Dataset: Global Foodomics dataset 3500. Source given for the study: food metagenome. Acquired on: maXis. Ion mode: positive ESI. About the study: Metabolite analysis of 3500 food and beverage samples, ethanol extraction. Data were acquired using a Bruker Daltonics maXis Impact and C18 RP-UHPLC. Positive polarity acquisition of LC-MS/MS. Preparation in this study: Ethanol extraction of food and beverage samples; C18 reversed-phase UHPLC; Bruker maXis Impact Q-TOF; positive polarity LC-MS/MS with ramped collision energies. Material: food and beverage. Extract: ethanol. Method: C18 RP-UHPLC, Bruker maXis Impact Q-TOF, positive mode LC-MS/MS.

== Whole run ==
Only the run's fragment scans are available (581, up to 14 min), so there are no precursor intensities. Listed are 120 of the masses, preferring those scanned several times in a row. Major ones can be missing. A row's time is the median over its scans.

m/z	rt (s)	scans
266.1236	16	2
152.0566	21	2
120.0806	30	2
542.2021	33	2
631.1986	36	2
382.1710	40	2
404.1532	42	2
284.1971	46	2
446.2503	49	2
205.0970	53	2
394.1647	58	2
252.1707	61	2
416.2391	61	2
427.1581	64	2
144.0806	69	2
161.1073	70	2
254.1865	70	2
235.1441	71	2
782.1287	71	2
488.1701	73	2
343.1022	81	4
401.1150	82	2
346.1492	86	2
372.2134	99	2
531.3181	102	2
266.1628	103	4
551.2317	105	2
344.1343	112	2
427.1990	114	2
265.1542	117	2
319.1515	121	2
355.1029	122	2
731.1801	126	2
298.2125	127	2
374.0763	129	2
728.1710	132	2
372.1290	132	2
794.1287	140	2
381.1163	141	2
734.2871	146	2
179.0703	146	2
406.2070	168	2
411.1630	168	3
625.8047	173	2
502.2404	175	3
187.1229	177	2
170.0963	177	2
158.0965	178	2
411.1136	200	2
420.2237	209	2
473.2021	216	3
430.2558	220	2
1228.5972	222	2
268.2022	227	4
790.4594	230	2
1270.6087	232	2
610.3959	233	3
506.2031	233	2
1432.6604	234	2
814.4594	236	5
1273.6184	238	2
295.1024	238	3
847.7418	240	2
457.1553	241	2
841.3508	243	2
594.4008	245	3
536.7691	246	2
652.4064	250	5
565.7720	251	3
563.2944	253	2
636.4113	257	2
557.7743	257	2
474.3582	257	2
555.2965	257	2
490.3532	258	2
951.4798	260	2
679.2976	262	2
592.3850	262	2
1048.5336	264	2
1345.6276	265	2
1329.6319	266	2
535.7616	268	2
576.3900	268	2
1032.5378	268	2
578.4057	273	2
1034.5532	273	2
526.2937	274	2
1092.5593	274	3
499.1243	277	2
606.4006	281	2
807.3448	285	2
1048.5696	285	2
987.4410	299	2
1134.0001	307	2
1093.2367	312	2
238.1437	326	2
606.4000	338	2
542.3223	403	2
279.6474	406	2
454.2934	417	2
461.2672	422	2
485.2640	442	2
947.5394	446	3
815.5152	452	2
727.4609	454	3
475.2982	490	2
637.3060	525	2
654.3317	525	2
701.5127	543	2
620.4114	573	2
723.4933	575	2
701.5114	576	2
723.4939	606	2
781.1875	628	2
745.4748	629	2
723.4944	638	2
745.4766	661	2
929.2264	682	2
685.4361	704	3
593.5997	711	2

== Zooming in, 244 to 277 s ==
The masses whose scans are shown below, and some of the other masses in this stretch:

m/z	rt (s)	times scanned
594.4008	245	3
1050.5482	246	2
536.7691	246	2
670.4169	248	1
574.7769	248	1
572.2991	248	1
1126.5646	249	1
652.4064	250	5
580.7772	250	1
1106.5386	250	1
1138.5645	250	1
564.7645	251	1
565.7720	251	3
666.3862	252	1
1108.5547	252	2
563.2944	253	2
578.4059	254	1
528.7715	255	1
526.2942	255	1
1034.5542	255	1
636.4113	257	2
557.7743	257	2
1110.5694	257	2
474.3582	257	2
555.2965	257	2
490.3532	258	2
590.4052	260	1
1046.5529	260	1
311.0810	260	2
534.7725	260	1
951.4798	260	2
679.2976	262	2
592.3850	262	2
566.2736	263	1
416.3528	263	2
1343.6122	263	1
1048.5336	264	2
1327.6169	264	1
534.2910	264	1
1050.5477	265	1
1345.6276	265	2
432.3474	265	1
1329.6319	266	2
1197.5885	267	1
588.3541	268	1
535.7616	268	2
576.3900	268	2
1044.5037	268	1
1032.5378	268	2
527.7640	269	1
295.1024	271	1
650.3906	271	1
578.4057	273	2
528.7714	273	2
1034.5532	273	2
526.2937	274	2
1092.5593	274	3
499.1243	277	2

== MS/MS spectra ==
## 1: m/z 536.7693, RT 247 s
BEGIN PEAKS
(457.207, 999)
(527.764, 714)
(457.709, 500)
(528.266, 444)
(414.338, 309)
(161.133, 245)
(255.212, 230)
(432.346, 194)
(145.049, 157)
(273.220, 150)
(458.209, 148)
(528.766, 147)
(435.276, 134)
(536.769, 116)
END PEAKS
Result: By mass alone: 161.133 C12H17+. Formula: undetermined. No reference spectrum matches.

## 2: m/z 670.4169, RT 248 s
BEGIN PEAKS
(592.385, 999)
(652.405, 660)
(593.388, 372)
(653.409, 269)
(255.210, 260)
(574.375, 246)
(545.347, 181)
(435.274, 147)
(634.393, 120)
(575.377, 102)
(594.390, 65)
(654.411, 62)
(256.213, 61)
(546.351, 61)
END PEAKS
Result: Ion formula probably C35H60NO11+. Another ion of the same compound would help confirm this. Confidence 0.75.
Peak assignments:
255.210 C19H27+
435.274 C25H39O6+
545.347 C32H49O7+
574.375 C33H52NO7+
592.385 C33H54NO8+ (loss of C2H6O3)
634.393 C35H56NO9+ (loss of 2 H2O)
652.405 C35H58NO10+ (loss of H2O)

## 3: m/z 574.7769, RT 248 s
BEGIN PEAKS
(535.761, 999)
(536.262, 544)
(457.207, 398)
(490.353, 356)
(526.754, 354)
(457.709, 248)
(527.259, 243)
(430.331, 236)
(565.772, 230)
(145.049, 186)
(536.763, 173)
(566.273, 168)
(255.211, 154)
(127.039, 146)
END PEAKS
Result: By mass alone: 127.039 C6H7O3+. Formula: undetermined. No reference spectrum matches.

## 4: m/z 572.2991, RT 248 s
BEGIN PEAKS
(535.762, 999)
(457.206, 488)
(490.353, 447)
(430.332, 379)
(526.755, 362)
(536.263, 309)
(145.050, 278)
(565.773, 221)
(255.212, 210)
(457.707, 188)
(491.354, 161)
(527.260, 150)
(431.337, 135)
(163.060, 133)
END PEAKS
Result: Formula: undetermined. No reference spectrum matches.

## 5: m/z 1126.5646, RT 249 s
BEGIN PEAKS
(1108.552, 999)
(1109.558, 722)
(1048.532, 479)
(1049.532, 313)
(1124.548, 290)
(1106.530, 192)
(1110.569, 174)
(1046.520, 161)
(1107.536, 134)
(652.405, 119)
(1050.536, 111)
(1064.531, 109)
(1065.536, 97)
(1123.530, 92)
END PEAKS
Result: C49H80N11O19+; most likely C49H79N11O19 as [M+H]+. No structure assigned. Confidence 0.74.
Peak assignments:
1048.532 C47H74N11O16+ (loss of C2H6O3)
1049.532 C44H77N10O19+ (loss of C5H3N)
1108.552 C49H78N11O18+ (loss of H2O)
1109.558 C49H79N11O18+•
Candidates for C49H79N11O19 [M+H]+, with the chance of each:
0.39 Empedopeptin, CCCCCCCCCCCC1CC(=O)N2CCCC2C(=O)NC(CO)C(=O)N2CCCC2C(=O)NC(CCCNC(=N)N)C(=O)NC(C(O)C(=O)O)C(=O)NC(CO)C(=O)N2CCC(O)C2C(=O)NC(C(O)C(=O)O)C(=O)O1
0.20 Tripropeptin A, CC(C)CCCCCCCC1CC(=O)NC(C(C)O)C(=O)N2CCCC2C(=O)N2CCCC2C(=O)NC(CCCNC(=N)N)C(=O)NC(C(O)C(=O)O)C(=O)NC(CO)C(=O)N2CCC(O)C2C(=O)NC(C(O)C(=O)O)C(=O)O1
0.41 something else

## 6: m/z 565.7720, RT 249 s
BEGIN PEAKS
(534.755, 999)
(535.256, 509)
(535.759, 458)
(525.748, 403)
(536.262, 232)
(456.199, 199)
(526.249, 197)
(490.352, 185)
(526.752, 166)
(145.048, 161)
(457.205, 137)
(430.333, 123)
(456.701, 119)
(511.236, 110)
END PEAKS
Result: Formula: undetermined. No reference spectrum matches.

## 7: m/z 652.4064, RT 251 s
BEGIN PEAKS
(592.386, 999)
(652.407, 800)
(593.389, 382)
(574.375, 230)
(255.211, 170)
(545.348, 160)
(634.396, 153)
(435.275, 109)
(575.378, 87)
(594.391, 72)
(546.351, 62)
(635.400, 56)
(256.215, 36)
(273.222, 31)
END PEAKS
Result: C35H58NO10+; most likely C35H57NO10 as [M+H]+. No structure assigned. Confidence 0.87.
Peak assignments:
255.211 C19H27+
435.275 C25H39O6+
545.348 C32H49O7+
574.375 C33H52NO7+ (loss of C2H6O3)
592.386 C33H54NO8+ (loss of C2H4O2)
634.396 C35H56NO9+ (loss of H2O)
652.407 C35H58NO10+ precursor
Candidates for C35H57NO10 [M+H]+, with the chance of each:
0.21 CC(=O)OC1CC(CO)CNC12OC1CC3C4CCC5CC(OC6OC(CO)C(O)C(O)C6O)CCC5(C)C4CCC3(C)C1C2C (in silico)
0.79 something else

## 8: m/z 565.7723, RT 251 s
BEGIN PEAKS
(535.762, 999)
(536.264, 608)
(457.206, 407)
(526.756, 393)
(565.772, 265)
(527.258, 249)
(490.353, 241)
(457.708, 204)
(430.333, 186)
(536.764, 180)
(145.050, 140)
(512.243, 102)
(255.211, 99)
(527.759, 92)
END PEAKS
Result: Precursor loses CH2O to 535.762. By mass alone: 145.050 C6H9O4+. Formula: undetermined. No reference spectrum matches.

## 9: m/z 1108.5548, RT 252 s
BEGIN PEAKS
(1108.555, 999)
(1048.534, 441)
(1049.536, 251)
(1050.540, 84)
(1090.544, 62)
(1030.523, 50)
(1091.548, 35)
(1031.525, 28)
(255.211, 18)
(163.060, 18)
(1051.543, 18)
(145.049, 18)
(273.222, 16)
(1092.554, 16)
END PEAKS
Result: Elutes with scan 5, and together they fit one molecule, C49H79N11O19, as [M+H]+ there and [M+H-H2O]+ here. Without that clue: [M+H]+ of C52H85NO24; a weak lead is CC(=O)OC1C(C)CNC2C(C)C3C(CC4C5CCC6CC(OC7OC(CO)C(OC8OC(CO)C(O)C(OC9OCC(O)C(O)C9O)C8OC8OC(CO)C(O)C(O)C8O)C(O)C7O)CCC6(C)C5CCC43C)OC21O or something close to it. Confidence 0.66. Likely class: Steroids and steroid derivatives. A better scan would help confirm this.
Peak assignments:
145.049 C6H9O4+
163.060 C6H11O5+
255.211 C19H27+
1030.523 C50H80NO21+ (loss of C2H6O3)
1031.525 C47H83O24+ (loss of C5H3N)
1048.534 C50H82NO22+ (loss of C2H4O2)
1049.536 C50H83NO22+•
1090.544 C52H84NO23+ (loss of H2O)
1108.555 C52H86NO24+ precursor
Candidates for C52H85NO24 [M+H]+, with the chance of each:
0.14 CC(=O)OC1C(C)CNC2C(C)C3C(CC4C5CCC6CC(OC7OC(CO)C(OC8OC(CO)C(O)C(OC9OCC(O)C(O)C9O)C8OC8OC(CO)C(O)C(O)C8O)C(O)C7O)CCC6(C)C5CCC43C)OC21O
0.04 CC(=O)OC1CC(CO)CNC12OC1CC3C4CCC5CC(OC6OC(CO)C(OC7OC(CO)C(O)C(OC8OCC(O)C(O)C8O)C7OC7OC(CO)C(O)C(O)C7O)C(O)C6O)CCC5(C)C4CCC3(C)C1C2C (in silico)
0.82 something else

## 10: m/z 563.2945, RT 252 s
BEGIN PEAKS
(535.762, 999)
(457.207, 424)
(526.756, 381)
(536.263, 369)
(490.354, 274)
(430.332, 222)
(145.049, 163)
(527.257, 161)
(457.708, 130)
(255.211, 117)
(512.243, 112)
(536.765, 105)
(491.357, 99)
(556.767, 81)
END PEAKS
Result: Formula: undetermined. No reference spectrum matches.

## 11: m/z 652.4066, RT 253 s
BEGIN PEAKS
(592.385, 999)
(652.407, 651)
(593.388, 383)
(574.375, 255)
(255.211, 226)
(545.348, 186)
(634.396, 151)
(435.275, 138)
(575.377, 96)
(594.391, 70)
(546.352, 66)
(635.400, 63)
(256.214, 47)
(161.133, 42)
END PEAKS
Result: C35H58NO10+; most likely C35H57NO10 as [M+H]+. No structure assigned. Confidence 0.87.
Peak assignments:
161.133 C12H17+
255.211 C19H27+
435.275 C25H39O6+
545.348 C32H49O7+
574.375 C33H52NO7+ (loss of C2H6O3)
592.385 C33H54NO8+ (loss of C2H4O2)
634.396 C35H56NO9+ (loss of H2O)
652.407 C35H58NO10+ precursor
Candidates for C35H57NO10 [M+H]+, with the chance of each:
0.21 CC(=O)OC1CC(CO)CNC12OC1CC3C4CCC5CC(OC6OC(CO)C(O)C(O)C6O)CCC5(C)C4CCC3(C)C1C2C (in silico)
0.79 something else

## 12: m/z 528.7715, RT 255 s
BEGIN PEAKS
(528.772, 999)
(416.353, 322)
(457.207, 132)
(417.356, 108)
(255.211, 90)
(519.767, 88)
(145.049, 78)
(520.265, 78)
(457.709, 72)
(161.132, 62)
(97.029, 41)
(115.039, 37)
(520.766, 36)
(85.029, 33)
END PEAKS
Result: By mass alone: 161.132 C12H17+, 145.049 C6H9O4+, 115.039 C5H7O3+, 97.029 C5H5O2+, 85.029 C4H5O2+. Formula: undetermined. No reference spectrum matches.

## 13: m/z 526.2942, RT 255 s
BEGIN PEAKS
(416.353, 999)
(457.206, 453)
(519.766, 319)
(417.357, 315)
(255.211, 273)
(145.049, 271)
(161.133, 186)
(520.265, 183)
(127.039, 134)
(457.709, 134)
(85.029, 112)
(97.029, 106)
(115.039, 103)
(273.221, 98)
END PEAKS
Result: By mass alone: 161.133 C12H17+, 127.039 C6H7O3+, 115.039 C5H7O3+, 85.029 C4H5O2+. Formula: undetermined. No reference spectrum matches.

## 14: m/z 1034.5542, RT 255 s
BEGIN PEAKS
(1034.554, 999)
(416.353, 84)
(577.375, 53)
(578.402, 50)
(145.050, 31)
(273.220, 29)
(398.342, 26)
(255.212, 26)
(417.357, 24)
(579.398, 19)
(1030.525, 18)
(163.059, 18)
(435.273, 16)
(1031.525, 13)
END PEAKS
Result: [M+H]+ of C50H83NO21; probably Tomatine, CC1CCC2(NC1)OC1CC3C4CCC5CC(OC6OC(CO)C(OC7OC(CO)C(O)C(OC8OCC(O)C(O)C8O)C7OC7OC(CO)C(O)C(O)C7O)C(O)C6O)CCC5(C)C4CCC3(C)C1C2C or a near isomer. Confidence 0.84.
Peak assignments:
145.050 C6H9O4+
273.220 C19H29O+
398.342 C27H44NO+
416.353 C27H46NO2+
435.273 C25H39O6+
577.375 C33H53O8+
1034.554 C50H84NO21+ precursor

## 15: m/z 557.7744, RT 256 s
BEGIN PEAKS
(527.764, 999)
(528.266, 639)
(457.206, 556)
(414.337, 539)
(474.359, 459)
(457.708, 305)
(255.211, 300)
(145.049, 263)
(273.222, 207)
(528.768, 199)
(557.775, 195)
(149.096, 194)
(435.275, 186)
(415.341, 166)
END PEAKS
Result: Precursor loses CH2O to 527.764. By mass alone: 149.096 C10H13O+, 145.049 C6H9O4+. Formula: undetermined. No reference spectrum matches.

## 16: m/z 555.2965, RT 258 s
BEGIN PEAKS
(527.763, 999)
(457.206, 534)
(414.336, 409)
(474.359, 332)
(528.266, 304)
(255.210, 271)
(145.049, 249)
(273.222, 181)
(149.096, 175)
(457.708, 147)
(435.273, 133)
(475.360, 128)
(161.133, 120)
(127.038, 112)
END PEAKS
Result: By mass alone: 161.133 C12H17+, 149.096 C10H13O+. Formula: undetermined. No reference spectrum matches.

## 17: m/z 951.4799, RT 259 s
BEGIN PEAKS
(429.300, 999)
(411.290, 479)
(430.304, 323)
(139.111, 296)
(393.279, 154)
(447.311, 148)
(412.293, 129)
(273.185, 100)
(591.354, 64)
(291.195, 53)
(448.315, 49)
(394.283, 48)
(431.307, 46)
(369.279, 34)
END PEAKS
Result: C45H75O21+; most likely C45H74O21 as [M+H]+. No structure assigned. Confidence 0.80.
Peak assignments:
139.111 C9H15O+
273.185 C18H25O2+
291.195 C18H27O3+
393.279 C27H37O2+
411.290 C27H39O3+
429.300 C27H41O4+
447.311 C27H43O5+
591.354 C33H51O9+

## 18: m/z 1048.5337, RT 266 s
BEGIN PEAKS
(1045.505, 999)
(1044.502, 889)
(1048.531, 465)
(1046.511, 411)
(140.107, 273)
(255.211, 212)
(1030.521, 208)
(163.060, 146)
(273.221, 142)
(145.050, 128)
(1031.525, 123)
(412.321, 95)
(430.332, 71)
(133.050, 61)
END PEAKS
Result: Composition C50H82NO22+; not identified further. A better scan would help confirm this.

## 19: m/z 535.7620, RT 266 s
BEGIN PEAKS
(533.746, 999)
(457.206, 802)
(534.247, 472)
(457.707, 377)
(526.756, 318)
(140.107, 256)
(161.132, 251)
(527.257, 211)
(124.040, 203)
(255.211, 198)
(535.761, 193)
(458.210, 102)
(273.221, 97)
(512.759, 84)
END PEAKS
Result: By mass alone: 161.132 C12H17+, 140.107 C8H14NO+, 124.040 C6H6NO2+. Formula: undetermined. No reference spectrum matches.

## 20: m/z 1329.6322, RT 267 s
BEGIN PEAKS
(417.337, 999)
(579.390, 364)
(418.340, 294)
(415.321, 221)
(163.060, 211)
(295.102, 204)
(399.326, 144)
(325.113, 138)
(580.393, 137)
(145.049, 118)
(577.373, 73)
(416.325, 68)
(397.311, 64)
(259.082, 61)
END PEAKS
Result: Ion formula probably C61H101O31+. Confidence 0.53.
Peak assignments:
145.049 C6H9O4+
163.060 C6H11O5+
259.082 C11H15O7+
295.102 C11H19O9+
325.113 C12H21O10+
397.311 C27H41O2+
399.326 C27H43O2+
415.321 C27H43O3+
417.337 C27H45O3+

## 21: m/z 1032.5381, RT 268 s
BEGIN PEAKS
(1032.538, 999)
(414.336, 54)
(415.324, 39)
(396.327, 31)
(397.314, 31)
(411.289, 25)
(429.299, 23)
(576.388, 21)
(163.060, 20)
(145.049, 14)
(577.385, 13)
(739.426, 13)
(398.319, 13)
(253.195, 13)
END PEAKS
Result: [M+H]+ of C50H81NO21; a weak lead is CC1CC(O)C2C(C)C3C(CC4C5CC=C6CC(OC7OC(CO)C(OC8OC(CO)C(O)C(OC9OCC(O)C(O)C9O)C8OC8OC(CO)C(O)C(O)C8O)C(O)C7O)CCC6(C)C5CCC43C)N2C1 or something close to it. Confidence 0.52. Likely class: Steroids and steroid derivatives.
Peak assignments:
145.049 C6H9O4+
163.060 C6H11O5+
253.195 C19H25+
396.327 C27H42NO+
411.289 C27H39O3+
414.336 C27H44NO2+
415.324 C30H41N+•
429.299 C27H41O4+
576.388 C33H54NO7+
739.426 C39H63O13+
1032.538 C50H82NO21+ precursor

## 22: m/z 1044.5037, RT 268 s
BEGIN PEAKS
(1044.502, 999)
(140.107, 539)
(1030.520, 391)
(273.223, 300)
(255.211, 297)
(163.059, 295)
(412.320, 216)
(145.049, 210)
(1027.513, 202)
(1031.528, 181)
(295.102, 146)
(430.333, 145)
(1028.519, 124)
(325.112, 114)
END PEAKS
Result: By mass alone: 140.107 C8H14NO+. Formula: undetermined. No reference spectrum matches.

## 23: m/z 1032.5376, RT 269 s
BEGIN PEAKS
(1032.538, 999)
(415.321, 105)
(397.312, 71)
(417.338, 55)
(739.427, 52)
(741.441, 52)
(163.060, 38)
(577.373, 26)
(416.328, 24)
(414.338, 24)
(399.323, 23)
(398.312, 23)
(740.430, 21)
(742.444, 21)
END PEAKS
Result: [M+H]+ of C50H81NO21; a weak lead is Dehydrotomatine, CC1CCC2(NC1)OC1CC3C4CC=C5CC(OC6OC(CO)C(OC7OC(CO)C(O)C(OC8OCC(O)C(O)C8O)C7OC7OC(CO)C(O)C(O)C7O)C(O)C6O)CCC5(C)C4CCC3(C)C1C2C or something close to it. Confidence 0.58.
Peak assignments:
163.060 C6H11O5+
415.321 C27H43O3+
417.338 C30H43N+•
577.373 C33H53O8+
739.427 C39H63O13+
741.441 C39H65O13+

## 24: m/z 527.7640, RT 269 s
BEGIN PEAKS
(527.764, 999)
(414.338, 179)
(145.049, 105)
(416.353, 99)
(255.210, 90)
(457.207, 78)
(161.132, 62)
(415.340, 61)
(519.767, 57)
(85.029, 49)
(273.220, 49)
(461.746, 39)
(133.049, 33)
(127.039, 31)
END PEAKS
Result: By mass alone: 127.039 C6H7O3+, 85.029 C4H5O2+. Formula: undetermined. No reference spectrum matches.

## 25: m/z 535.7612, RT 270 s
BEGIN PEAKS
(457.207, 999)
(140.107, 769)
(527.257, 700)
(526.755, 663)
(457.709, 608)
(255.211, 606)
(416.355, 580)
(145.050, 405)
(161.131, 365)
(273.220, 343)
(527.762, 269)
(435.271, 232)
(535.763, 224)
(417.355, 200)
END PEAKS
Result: By mass alone: 140.107 C8H14NO+. Formula: undetermined. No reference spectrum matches.

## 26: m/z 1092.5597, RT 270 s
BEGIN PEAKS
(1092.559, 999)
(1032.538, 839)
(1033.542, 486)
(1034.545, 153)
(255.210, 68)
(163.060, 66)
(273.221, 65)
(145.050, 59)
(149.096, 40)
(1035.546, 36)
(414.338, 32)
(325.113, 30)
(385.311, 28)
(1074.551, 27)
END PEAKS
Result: Ion formula probably C52H86NO23+. Confidence 0.53.
Peak assignments:
145.050 C6H9O4+
149.096 C10H13O+
163.060 C6H11O5+
255.210 C19H27+
273.221 C19H29O+
1032.538 C50H82NO21+ (loss of C2H4O2)
1033.542 C50H83NO21+•
1092.559 C52H86NO23+ precursor
Candidates for C52H85NO23 [M+H]+, with the chance of each:
0.40 CC(=O)OC1CC(C)CNC12OC1CC3C4CCC5CC(OC6OC(CO)C(OC7OC(CO)C(O)C(OC8OCC(O)C(O)C8O)C7OC7OC(CO)C(O)C(O)C7O)C(O)C6O)CCC5(C)C4CCC3(C)C1C2C
0.60 something else

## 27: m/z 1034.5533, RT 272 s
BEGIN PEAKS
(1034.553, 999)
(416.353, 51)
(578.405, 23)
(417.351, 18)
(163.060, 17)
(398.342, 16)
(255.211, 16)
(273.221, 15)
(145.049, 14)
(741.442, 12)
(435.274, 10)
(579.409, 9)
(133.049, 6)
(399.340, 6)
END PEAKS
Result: [M+H]+ of C50H83NO21; probably Tomatine, CC1CCC2(NC1)OC1CC3C4CCC5CC(OC6OC(CO)C(OC7OC(CO)C(O)C(OC8OCC(O)C(O)C8O)C7OC7OC(CO)C(O)C(O)C7O)C(O)C6O)CCC5(C)C4CCC3(C)C1C2C or a near isomer. Confidence 0.88.
Peak assignments:
133.049 C5H9O4+
145.049 C6H9O4+
163.060 C6H11O5+
255.211 C19H27+
273.221 C19H29O+
398.342 C27H44NO+
416.353 C27H46NO2+
417.351 C31H45+
435.274 C25H39O6+
578.405 C33H56NO7+
741.442 C39H65O13+
1034.553 C50H84NO21+ precursor

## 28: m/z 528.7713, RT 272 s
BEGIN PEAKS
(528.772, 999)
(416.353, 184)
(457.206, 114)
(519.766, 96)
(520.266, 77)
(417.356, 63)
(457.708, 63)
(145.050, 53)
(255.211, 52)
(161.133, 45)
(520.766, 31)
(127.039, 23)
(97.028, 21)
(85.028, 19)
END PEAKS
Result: By mass alone: 161.133 C12H17+, 145.050 C6H9O4+, 127.039 C6H7O3+, 97.028 C5H5O2+, 85.028 C4H5O2+. Formula: undetermined. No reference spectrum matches.

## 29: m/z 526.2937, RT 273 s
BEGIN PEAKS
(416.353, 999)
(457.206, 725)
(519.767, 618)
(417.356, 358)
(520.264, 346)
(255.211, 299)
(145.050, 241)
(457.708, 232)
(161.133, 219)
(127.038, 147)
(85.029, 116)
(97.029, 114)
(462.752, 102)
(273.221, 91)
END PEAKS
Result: By mass alone: 161.133 C12H17+, 145.050 C6H9O4+, 97.029 C5H5O2+, 85.029 C4H5O2+. Formula: undetermined. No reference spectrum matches.

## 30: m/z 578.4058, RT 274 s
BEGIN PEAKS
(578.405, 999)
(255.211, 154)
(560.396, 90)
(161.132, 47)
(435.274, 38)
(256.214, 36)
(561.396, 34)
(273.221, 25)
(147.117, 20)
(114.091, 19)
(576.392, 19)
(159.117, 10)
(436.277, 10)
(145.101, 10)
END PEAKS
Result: [M+H]+ of C33H55NO7; probably CC1CCC2(NC1)OC1CC3C4CCC5CC(OC6OC(CO)C(O)C(O)C6O)CCC5(C)C4CCC3(C)C1C2C or a near isomer. Confidence 0.71. Likely class: Steroids and steroid derivatives.
Peak assignments:
114.091 C6H12NO+
145.101 C11H13+
147.117 C11H15+
159.117 C12H15+
161.132 C12H17+
255.211 C19H27+
273.221 C19H29O+
435.274 C25H39O6+
560.396 C33H54NO6+ (loss of H2O)
578.405 C33H56NO7+ precursor

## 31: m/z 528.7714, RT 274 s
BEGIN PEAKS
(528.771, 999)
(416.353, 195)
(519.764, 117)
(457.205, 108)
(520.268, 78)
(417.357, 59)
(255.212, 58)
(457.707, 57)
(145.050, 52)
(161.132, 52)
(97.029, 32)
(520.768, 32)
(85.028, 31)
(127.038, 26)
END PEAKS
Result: By mass alone: 161.132 C12H17+, 97.029 C5H5O2+, 85.028 C4H5O2+. Formula: undetermined. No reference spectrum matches.

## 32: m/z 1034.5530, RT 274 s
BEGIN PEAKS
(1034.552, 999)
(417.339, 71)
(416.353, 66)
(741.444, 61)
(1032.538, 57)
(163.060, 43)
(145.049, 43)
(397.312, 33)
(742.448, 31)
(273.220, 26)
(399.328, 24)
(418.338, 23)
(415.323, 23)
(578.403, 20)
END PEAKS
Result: C50H84NO21+; most likely C50H83NO21 as [M+H]+. No structure assigned. A better scan would help confirm this. Confidence 0.88.
Peak assignments:
145.049 C6H9O4+
163.060 C6H11O5+
415.323 C30H41N+•
416.353 C27H46NO2+
417.339 C30H43N+•
741.444 C39H65O13+
742.448 C39H66O13+•
1034.552 C50H84NO21+ precursor

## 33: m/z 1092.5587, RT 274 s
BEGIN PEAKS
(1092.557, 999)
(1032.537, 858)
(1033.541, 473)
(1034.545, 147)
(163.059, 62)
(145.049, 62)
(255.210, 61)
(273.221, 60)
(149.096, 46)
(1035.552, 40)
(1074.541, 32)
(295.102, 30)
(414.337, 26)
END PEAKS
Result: Ion formula probably C52H86NO23+. Confidence 0.53.
Peak assignments:
145.049 C6H9O4+
149.096 C10H13O+
163.059 C6H11O5+
255.210 C19H27+
273.221 C19H29O+
1032.537 C50H82NO21+ (loss of C2H4O2)
1033.541 C50H83NO21+•
1092.557 C52H86NO23+ precursor
Candidates for C52H85NO23 [M+H]+, with the chance of each:
0.40 CC(=O)OC1CC(C)CNC12OC1CC3C4CCC5CC(OC6OC(CO)C(OC7OC(CO)C(O)C(OC8OCC(O)C(O)C8O)C7OC7OC(CO)C(O)C(O)C7O)C(O)C6O)CCC5(C)C4CCC3(C)C1C2C
0.60 something else

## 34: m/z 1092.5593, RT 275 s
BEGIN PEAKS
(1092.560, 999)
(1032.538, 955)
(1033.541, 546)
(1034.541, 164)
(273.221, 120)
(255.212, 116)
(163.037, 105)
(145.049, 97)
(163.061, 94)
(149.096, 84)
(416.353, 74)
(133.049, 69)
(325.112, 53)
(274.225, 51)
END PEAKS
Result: Ion formula probably C52H86NO23+. Confidence 0.53.
Peak assignments:
133.049 C5H9O4+
145.049 C6H9O4+
149.096 C10H13O+
163.061 C6H11O5+
255.212 C19H27+
273.221 C19H29O+
325.112 C12H21O10+
416.353 C27H46NO2+
1032.538 C50H82NO21+ (loss of C2H4O2)
1033.541 C50H83NO21+•
1092.560 C52H86NO23+ precursor
Candidates for C52H85NO23 [M+H]+, with the chance of each:
0.40 CC(=O)OC1CC(C)CNC12OC1CC3C4CCC5CC(OC6OC(CO)C(OC7OC(CO)C(O)C(OC8OCC(O)C(O)C8O)C7OC7OC(CO)C(O)C(O)C7O)C(O)C6O)CCC5(C)C4CCC3(C)C1C2C
0.60 something else

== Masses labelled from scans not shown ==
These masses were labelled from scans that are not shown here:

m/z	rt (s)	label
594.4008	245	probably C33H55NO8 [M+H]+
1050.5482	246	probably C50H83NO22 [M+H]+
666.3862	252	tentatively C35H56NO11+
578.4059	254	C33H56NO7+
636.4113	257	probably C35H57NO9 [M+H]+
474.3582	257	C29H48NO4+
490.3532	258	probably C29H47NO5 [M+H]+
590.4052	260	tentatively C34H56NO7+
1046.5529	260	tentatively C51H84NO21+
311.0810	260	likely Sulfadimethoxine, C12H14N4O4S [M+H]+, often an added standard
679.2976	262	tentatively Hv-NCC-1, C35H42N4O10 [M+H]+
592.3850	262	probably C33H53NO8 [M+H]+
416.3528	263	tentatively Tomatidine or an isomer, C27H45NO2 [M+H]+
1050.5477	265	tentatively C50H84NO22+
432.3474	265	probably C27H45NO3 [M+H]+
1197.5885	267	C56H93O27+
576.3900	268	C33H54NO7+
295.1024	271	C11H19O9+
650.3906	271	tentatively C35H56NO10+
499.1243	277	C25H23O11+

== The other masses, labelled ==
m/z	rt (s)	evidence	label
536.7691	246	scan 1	unknown
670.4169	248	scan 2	tentatively C35H60NO11+
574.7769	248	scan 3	unknown
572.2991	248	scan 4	unknown
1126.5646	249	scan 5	probably C49H79N11O19 [M+H]+
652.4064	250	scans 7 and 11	probably C35H57NO10 [M+H]+
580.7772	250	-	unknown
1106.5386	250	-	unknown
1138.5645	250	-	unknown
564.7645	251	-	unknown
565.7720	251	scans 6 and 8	unknown
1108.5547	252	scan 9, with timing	tentatively CC(=O)OC1C(C)CNC2C(C)C3C(CC4C5CCC6CC(OC7OC(CO)C(OC8OC(CO)C(O)C(OC9OCC(O)C(O)C9O)C8OC8OC(CO)C(O)C(O)C8O)C(O)C7O)CCC6(C)C5CCC43C)OC21O or an isomer, C52H85NO24 [M+H]+, though it may just be [M+H-H2O]+ of the molecule that gives 1126.5646 (C49H79N11O19)
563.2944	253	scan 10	unknown
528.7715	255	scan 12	unknown
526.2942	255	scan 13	unknown
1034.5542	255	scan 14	likely Tomatine or an isomer, C50H83NO21 [M+H]+
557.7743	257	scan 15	unknown
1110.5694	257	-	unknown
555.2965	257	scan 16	unknown
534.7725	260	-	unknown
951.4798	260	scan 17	probably C45H74O21 [M+H]+
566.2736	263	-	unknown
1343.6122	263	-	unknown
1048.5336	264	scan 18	probably C50H82NO22+
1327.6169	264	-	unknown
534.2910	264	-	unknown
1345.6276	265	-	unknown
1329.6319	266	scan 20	tentatively C61H101O31+
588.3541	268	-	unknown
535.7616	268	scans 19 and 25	unknown
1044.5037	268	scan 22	unknown
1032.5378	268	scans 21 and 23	tentatively CC1CC(O)C2C(C)C3C(CC4C5CC=C6CC(OC7OC(CO)C(OC8OC(CO)C(O)C(OC9OCC(O)C(O)C9O)C8OC8OC(CO)C(O)C(O)C8O)C(O)C7O)CCC6(C)C5CCC43C)N2C1 or an isomer, C50H81NO21 [M+H]+
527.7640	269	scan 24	unknown
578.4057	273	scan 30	likely CC1CCC2(NC1)OC1CC3C4CCC5CC(OC6OC(CO)C(O)C(O)C6O)CCC5(C)C4CCC3(C)C1C2C or an isomer, C33H55NO7 [M+H]+
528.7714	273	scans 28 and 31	unknown
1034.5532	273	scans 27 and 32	likely Tomatine or an isomer, C50H83NO21 [M+H]+
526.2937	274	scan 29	unknown
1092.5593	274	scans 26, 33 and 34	tentatively C52H86NO23+